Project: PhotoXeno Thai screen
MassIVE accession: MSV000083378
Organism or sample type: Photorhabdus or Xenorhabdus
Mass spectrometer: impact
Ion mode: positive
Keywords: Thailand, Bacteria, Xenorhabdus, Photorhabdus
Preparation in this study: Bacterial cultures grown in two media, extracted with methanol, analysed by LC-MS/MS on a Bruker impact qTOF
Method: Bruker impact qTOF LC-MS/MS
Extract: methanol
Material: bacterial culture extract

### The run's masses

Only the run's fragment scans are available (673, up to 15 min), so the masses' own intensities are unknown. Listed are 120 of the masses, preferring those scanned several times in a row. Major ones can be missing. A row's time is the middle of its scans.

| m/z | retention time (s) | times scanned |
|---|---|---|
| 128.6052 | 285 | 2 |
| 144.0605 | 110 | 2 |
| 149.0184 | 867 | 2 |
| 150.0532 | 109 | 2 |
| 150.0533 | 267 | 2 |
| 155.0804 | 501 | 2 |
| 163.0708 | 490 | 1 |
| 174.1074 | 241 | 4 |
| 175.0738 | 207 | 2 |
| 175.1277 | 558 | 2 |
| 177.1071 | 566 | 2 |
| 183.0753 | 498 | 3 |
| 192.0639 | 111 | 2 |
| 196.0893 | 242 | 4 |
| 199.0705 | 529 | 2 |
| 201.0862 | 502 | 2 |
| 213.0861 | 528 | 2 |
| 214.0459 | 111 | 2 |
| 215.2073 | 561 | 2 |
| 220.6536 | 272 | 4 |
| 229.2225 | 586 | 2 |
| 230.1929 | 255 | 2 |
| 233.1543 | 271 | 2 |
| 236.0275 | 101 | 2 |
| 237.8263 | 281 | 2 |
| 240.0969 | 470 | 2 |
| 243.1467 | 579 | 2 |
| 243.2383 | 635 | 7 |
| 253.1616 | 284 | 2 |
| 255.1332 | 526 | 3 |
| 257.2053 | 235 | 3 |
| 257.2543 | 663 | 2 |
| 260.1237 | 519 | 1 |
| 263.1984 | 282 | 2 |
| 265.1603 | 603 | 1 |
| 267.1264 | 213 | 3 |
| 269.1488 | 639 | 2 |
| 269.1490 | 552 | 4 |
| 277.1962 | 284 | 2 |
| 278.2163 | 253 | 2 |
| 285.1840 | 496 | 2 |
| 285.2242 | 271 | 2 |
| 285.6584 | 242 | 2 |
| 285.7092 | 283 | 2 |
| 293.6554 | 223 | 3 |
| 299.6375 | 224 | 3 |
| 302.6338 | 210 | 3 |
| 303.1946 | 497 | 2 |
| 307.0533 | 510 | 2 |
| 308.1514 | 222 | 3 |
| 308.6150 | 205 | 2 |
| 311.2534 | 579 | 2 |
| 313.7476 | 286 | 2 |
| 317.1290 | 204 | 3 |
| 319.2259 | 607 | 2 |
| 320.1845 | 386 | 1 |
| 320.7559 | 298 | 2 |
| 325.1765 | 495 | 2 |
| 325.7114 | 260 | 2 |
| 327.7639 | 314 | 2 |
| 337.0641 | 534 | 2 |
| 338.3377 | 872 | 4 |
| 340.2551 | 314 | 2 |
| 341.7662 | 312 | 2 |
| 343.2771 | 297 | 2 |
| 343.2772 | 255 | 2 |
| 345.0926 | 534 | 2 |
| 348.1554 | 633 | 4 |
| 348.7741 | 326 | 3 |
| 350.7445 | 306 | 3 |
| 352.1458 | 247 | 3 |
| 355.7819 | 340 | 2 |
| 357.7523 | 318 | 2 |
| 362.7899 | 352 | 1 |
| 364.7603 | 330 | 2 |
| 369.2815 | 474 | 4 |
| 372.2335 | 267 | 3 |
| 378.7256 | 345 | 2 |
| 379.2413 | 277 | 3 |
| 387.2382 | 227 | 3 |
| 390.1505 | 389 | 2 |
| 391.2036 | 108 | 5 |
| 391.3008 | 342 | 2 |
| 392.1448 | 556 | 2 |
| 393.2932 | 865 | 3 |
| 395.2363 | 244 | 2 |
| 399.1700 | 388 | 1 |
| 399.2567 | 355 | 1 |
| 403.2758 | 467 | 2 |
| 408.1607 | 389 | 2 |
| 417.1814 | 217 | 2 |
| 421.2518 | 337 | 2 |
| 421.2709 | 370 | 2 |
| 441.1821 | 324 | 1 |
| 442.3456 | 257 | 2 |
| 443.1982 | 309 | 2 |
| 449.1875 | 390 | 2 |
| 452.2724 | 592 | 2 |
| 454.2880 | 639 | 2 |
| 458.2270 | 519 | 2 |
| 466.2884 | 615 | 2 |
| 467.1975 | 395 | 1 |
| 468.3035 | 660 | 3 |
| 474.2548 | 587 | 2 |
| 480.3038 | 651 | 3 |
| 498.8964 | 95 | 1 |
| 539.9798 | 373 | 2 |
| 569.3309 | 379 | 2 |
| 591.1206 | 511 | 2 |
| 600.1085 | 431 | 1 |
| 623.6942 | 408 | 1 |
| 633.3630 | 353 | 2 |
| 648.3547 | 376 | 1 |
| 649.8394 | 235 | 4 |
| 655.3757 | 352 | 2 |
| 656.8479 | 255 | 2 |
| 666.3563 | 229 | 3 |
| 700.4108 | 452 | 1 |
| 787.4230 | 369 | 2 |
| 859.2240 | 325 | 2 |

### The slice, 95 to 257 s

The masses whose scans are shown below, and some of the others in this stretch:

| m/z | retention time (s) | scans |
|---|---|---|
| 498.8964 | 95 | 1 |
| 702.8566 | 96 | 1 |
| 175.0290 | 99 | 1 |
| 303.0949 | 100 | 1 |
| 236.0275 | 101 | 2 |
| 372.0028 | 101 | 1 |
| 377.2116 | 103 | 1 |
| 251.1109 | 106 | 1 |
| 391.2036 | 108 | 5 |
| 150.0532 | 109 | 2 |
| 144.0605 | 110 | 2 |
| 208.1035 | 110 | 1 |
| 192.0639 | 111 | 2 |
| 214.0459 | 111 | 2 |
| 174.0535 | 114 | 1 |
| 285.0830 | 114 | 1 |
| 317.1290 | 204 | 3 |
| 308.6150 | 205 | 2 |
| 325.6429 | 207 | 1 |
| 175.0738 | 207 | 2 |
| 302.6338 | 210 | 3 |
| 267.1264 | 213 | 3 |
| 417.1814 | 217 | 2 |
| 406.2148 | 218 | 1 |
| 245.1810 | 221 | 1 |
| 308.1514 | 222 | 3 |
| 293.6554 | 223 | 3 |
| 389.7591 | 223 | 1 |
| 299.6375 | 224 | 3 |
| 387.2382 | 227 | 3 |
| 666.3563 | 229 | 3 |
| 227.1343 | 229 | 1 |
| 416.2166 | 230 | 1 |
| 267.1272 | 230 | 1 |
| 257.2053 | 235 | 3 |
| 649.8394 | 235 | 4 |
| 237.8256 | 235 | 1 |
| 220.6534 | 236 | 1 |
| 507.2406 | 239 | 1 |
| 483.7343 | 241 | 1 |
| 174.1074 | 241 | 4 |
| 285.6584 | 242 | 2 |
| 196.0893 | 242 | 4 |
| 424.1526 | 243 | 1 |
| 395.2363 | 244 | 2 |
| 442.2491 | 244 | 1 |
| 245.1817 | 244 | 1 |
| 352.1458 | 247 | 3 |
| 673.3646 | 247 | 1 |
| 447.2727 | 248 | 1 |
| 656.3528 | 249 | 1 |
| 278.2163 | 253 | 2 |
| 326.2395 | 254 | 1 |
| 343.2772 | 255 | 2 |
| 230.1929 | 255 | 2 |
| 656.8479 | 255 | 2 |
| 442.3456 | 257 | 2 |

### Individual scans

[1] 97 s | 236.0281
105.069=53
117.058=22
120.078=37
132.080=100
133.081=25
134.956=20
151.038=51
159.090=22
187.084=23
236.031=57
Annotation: No formula scored well. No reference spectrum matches.

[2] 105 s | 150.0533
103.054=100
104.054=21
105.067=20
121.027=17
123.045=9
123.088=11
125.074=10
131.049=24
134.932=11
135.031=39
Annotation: Best ion formula, uncertain: C8H8NO2+.

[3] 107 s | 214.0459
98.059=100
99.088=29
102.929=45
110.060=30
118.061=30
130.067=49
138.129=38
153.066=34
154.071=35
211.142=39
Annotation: Best ion formula, uncertain: C10H9NNaO3+. This ion alone may not settle the call. Much of the strong signal is not assigned to this ion.

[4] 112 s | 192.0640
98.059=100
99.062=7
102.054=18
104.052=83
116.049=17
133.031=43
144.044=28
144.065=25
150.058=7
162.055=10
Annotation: The ion is C10H10NO3+. A better scan would help confirm this.

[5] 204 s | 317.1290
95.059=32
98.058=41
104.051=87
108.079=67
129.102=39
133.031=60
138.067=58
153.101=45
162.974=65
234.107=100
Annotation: No formula scored well. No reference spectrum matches.

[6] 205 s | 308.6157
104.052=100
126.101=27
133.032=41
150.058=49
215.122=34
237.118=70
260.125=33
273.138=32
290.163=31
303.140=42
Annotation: No formula scored well. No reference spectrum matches.

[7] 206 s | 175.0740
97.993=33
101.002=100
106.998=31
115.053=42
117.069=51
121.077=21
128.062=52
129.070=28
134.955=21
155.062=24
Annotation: Best ion formula, uncertain: C11H11O2+. Much of the strong signal is not assigned to this ion.

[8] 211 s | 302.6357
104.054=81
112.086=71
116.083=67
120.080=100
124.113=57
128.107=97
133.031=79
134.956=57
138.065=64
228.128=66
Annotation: No formula scored well. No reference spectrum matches.

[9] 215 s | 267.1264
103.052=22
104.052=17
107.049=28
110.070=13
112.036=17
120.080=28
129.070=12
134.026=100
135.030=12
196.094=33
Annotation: No formula scored well. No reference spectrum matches.

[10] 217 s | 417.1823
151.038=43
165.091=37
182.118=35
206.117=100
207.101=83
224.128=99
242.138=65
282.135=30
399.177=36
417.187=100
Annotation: Best ion formula, uncertain: C18H29N2O9+. (p = 0.78).
Assigned peaks: m/z 417.187 C18H29N2O9+ precursor | m/z 399.177 C18H27N2O8+ | m/z 242.138 C12H20NO4+ | m/z 224.128 C12H18NO3+ | m/z 207.101 C12H15O3+ | m/z 206.117 C12H16NO2+ | m/z 182.118 C10H16NO2+ | m/z 165.091 C10H13O2+ | m/z 151.038 C8H7O3+

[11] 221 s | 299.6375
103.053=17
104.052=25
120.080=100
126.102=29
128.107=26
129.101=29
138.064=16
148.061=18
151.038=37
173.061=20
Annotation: No formula scored well. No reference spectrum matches.

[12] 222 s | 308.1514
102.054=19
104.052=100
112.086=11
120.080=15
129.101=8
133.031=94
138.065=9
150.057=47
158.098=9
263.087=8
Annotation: Low-mass fragments fit 102.054 C4H8NO2+. Tentative formulas, best first: C13H26NO5S+ 0.22. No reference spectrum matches. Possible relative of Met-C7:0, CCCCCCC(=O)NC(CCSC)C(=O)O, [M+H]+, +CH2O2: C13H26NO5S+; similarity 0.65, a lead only.

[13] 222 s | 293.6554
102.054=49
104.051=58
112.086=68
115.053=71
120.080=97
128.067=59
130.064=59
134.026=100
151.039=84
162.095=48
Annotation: No formula scored well. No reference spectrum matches.

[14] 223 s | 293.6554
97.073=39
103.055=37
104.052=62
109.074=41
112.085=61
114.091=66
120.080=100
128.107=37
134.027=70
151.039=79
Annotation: No formula scored well. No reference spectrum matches.

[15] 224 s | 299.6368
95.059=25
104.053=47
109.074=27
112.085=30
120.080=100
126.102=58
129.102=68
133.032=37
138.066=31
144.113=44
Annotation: No formula scored well. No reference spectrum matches.

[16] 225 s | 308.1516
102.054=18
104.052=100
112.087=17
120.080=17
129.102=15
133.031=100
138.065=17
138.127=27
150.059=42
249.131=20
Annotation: Best ion formula, uncertain: C13H26NO5S+. (p = 0.68).
Assigned peaks: m/z 150.059 C5H12NO2S+ | m/z 138.127 C9H16N+ | m/z 133.031 C5H9O2S+ | m/z 120.080 C8H10N+ | m/z 104.052 C4H10NS+ | m/z 102.054 C4H8NO2+

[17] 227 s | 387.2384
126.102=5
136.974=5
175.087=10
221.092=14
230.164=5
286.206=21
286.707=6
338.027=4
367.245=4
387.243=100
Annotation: No formula scored well. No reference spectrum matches.

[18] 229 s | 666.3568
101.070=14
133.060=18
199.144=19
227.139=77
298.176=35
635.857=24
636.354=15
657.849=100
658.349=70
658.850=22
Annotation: Low-mass fragments fit 101.070 C4H9N2O+. No formula scored well. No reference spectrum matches.

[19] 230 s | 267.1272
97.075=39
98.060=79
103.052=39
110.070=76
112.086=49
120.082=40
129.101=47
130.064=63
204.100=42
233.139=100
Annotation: Losses from the precursor: H2S to 233.139. No formula scored well. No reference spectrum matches.

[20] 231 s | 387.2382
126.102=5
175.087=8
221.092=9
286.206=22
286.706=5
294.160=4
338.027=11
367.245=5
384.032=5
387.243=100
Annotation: No formula scored well. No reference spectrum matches.

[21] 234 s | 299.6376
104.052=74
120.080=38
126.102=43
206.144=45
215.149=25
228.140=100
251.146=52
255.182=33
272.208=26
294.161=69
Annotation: No formula scored well. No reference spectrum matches.

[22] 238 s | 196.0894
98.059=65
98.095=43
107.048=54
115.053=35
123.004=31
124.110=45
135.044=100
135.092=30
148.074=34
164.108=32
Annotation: No formula scored well. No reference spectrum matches.

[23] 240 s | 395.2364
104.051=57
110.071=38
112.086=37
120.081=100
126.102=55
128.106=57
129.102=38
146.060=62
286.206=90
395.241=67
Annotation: No formula scored well. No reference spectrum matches.

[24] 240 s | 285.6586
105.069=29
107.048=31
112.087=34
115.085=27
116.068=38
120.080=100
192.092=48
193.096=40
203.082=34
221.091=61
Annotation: No formula scored well. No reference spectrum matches.

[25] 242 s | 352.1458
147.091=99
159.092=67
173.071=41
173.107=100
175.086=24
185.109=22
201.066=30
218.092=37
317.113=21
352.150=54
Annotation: Tentatively Cc1cc2nc(C(N)=O)c(=O)n(CC(O)C(O)C(O)CO)c2cc1C (C16H21N3O6, [M+H]+). (p = 0.60).
Ranked candidates for C16H21N3O6 [M+H]+: Cc1cc2nc(C(N)=O)c(=O)n(CC(O)C(O)C(O)CO)c2cc1C, p=60% | Cc1ccc2nc(C(N)=O)c(=O)n(CC(O)C(O)C(O)CO)c2c1C, p=8% | not listed, p=32%
Assigned peaks: m/z 352.150 C16H22N3O6+ precursor | m/z 317.113 C16H17N2O5+ | m/z 218.092 C11H12N3O2+ | m/z 201.066 C11H9N2O2+ | m/z 175.086 C10H11N2O+ | m/z 173.107 C11H13N2+ | m/z 173.071 C10H9N2O+ | m/z 159.092 C10H11N2+ | m/z 147.091 C9H11N2+

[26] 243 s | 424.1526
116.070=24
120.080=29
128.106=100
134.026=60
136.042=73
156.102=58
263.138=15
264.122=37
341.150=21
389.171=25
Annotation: Low-mass fragments fit 116.070 C5H10NO2+. Tentative formulas, best first: C19H26N3O6S+ 0.11. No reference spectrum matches.

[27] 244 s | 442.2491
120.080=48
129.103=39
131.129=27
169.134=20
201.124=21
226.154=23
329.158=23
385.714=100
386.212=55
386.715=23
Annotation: Best ion formula, uncertain: C21H36N3O7+. The call may need more than this one scan. (p = 0.54).
Assigned peaks: m/z 386.212 C19H32NO7+ | m/z 329.158 C16H25O7+ | m/z 226.154 C11H20N3O2+ | m/z 169.134 C9H17N2O+ | m/z 129.103 C6H13N2O+ | m/z 120.080 C8H10N+

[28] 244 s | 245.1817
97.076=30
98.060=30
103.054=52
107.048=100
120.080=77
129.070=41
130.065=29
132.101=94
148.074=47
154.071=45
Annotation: Low-mass fragments fit 97.076 C5H9N2+. Tentative formulas, best first: C12H25N2O3+ 0.10. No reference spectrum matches.

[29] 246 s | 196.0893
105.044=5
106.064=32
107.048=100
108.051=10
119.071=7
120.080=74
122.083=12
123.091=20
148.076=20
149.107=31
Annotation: Tentative formulas, best first: C9H14N3S+ 0.48. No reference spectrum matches.

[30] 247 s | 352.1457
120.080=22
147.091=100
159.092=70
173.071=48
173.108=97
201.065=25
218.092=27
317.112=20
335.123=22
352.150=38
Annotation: Tentatively Cc1cc2nc(C(N)=O)c(=O)n(CC(O)C(O)C(O)CO)c2cc1C (C16H21N3O6, [M+H]+). (p = 0.60).
Ranked candidates for C16H21N3O6 [M+H]+: Cc1cc2nc(C(N)=O)c(=O)n(CC(O)C(O)C(O)CO)c2cc1C, p=60% | Cc1ccc2nc(C(N)=O)c(=O)n(CC(O)C(O)C(O)CO)c2c1C, p=8% | not listed, p=32%
Assigned peaks: m/z 352.150 C16H22N3O6+ precursor | m/z 335.123 C16H19N2O6+ | m/z 317.112 C16H17N2O5+ | m/z 218.092 C11H12N3O2+ | m/z 201.065 C11H9N2O2+ | m/z 173.108 C11H13N2+ | m/z 173.071 C10H9N2O+ | m/z 159.092 C10H11N2+ | m/z 147.091 C9H11N2+ | m/z 120.080 C8H10N+

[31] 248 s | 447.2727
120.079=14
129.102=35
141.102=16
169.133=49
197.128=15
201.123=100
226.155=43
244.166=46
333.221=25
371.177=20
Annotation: Tentative formulas, best first: C27H35N4O2+ 0.17. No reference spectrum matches.

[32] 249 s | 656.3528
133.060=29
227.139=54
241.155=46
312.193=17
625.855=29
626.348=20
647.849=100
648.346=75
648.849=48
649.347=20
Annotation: Losses from the precursor: CH2O to 626.348. No formula scored well. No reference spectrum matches.

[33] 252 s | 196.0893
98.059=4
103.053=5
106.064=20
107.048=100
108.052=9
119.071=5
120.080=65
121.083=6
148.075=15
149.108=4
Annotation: Tentative formulas, best first: C9H14N3S+ 0.36. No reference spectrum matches.

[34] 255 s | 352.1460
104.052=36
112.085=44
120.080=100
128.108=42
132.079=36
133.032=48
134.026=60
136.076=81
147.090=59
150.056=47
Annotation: Best ion formula, uncertain: C16H22N3O6+. A better scan would help confirm this. (p = 0.73).
Ranked candidates for C16H21N3O6 [M+H]+: Cc1cc2nc(C(N)=O)c(=O)n(CC(O)C(O)C(O)CO)c2cc1C, p=37% | Cc1ccc2nc(C(N)=O)c(=O)n(CC(O)C(O)C(O)CO)c2c1C, p=5% | not listed, p=58%
Assigned peaks: m/z 147.090 C9H11N2+ | m/z 136.076 C8H10NO+ | m/z 132.079 C9H10N+ | m/z 128.108 C7H14NO+ | m/z 120.080 C8H10N+ | m/z 112.085 C5H10N3+

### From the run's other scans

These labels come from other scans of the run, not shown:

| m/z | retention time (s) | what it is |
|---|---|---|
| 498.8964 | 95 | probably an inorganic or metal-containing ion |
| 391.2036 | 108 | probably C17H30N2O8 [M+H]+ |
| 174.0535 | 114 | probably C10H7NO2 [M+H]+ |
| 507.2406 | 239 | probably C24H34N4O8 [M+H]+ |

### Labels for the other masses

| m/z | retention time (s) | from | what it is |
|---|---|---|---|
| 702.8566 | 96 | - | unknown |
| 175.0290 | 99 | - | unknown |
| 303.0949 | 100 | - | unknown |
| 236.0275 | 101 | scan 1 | unknown |
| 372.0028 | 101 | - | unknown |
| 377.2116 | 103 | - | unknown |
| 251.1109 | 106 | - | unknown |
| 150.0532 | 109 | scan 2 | tentatively C8H8NO2+ |
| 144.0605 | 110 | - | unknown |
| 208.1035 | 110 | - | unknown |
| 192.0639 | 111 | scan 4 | probably C10H10NO3+ |
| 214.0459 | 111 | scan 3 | tentatively C10H9NNaO3+ (the spectrum may be mixed) |
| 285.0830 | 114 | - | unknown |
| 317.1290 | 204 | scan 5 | unknown |
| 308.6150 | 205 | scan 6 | unknown |
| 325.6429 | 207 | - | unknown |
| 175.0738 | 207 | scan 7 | tentatively C11H11O2+ (the spectrum may be mixed) |
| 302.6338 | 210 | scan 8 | unknown |
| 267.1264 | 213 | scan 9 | unknown |
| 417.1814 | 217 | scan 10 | tentatively C18H29N2O9+ |
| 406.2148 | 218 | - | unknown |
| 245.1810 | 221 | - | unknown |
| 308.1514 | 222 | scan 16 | tentatively C13H26NO5S+ |
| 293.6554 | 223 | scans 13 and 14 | unknown |
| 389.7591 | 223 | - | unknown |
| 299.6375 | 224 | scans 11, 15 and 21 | unknown |
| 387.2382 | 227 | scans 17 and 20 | unknown |
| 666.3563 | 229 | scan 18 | unknown |
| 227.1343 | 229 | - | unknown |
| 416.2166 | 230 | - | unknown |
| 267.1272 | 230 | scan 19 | unknown |
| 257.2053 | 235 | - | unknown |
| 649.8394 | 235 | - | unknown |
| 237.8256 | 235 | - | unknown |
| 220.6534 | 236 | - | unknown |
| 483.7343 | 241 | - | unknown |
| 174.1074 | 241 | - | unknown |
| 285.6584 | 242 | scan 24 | unknown |
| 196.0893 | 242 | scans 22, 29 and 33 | unknown |
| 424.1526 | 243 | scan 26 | unknown |
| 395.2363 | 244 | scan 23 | unknown |
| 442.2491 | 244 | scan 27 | tentatively C21H36N3O7+ |
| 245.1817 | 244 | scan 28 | unknown |
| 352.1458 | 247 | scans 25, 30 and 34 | tentatively Cc1cc2nc(C(N)=O)c(=O)n(CC(O)C(O)C(O)CO)c2cc1C, C16H21N3O6 [M+H]+ |
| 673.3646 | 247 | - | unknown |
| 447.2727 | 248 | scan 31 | unknown |
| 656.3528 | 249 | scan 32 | unknown |
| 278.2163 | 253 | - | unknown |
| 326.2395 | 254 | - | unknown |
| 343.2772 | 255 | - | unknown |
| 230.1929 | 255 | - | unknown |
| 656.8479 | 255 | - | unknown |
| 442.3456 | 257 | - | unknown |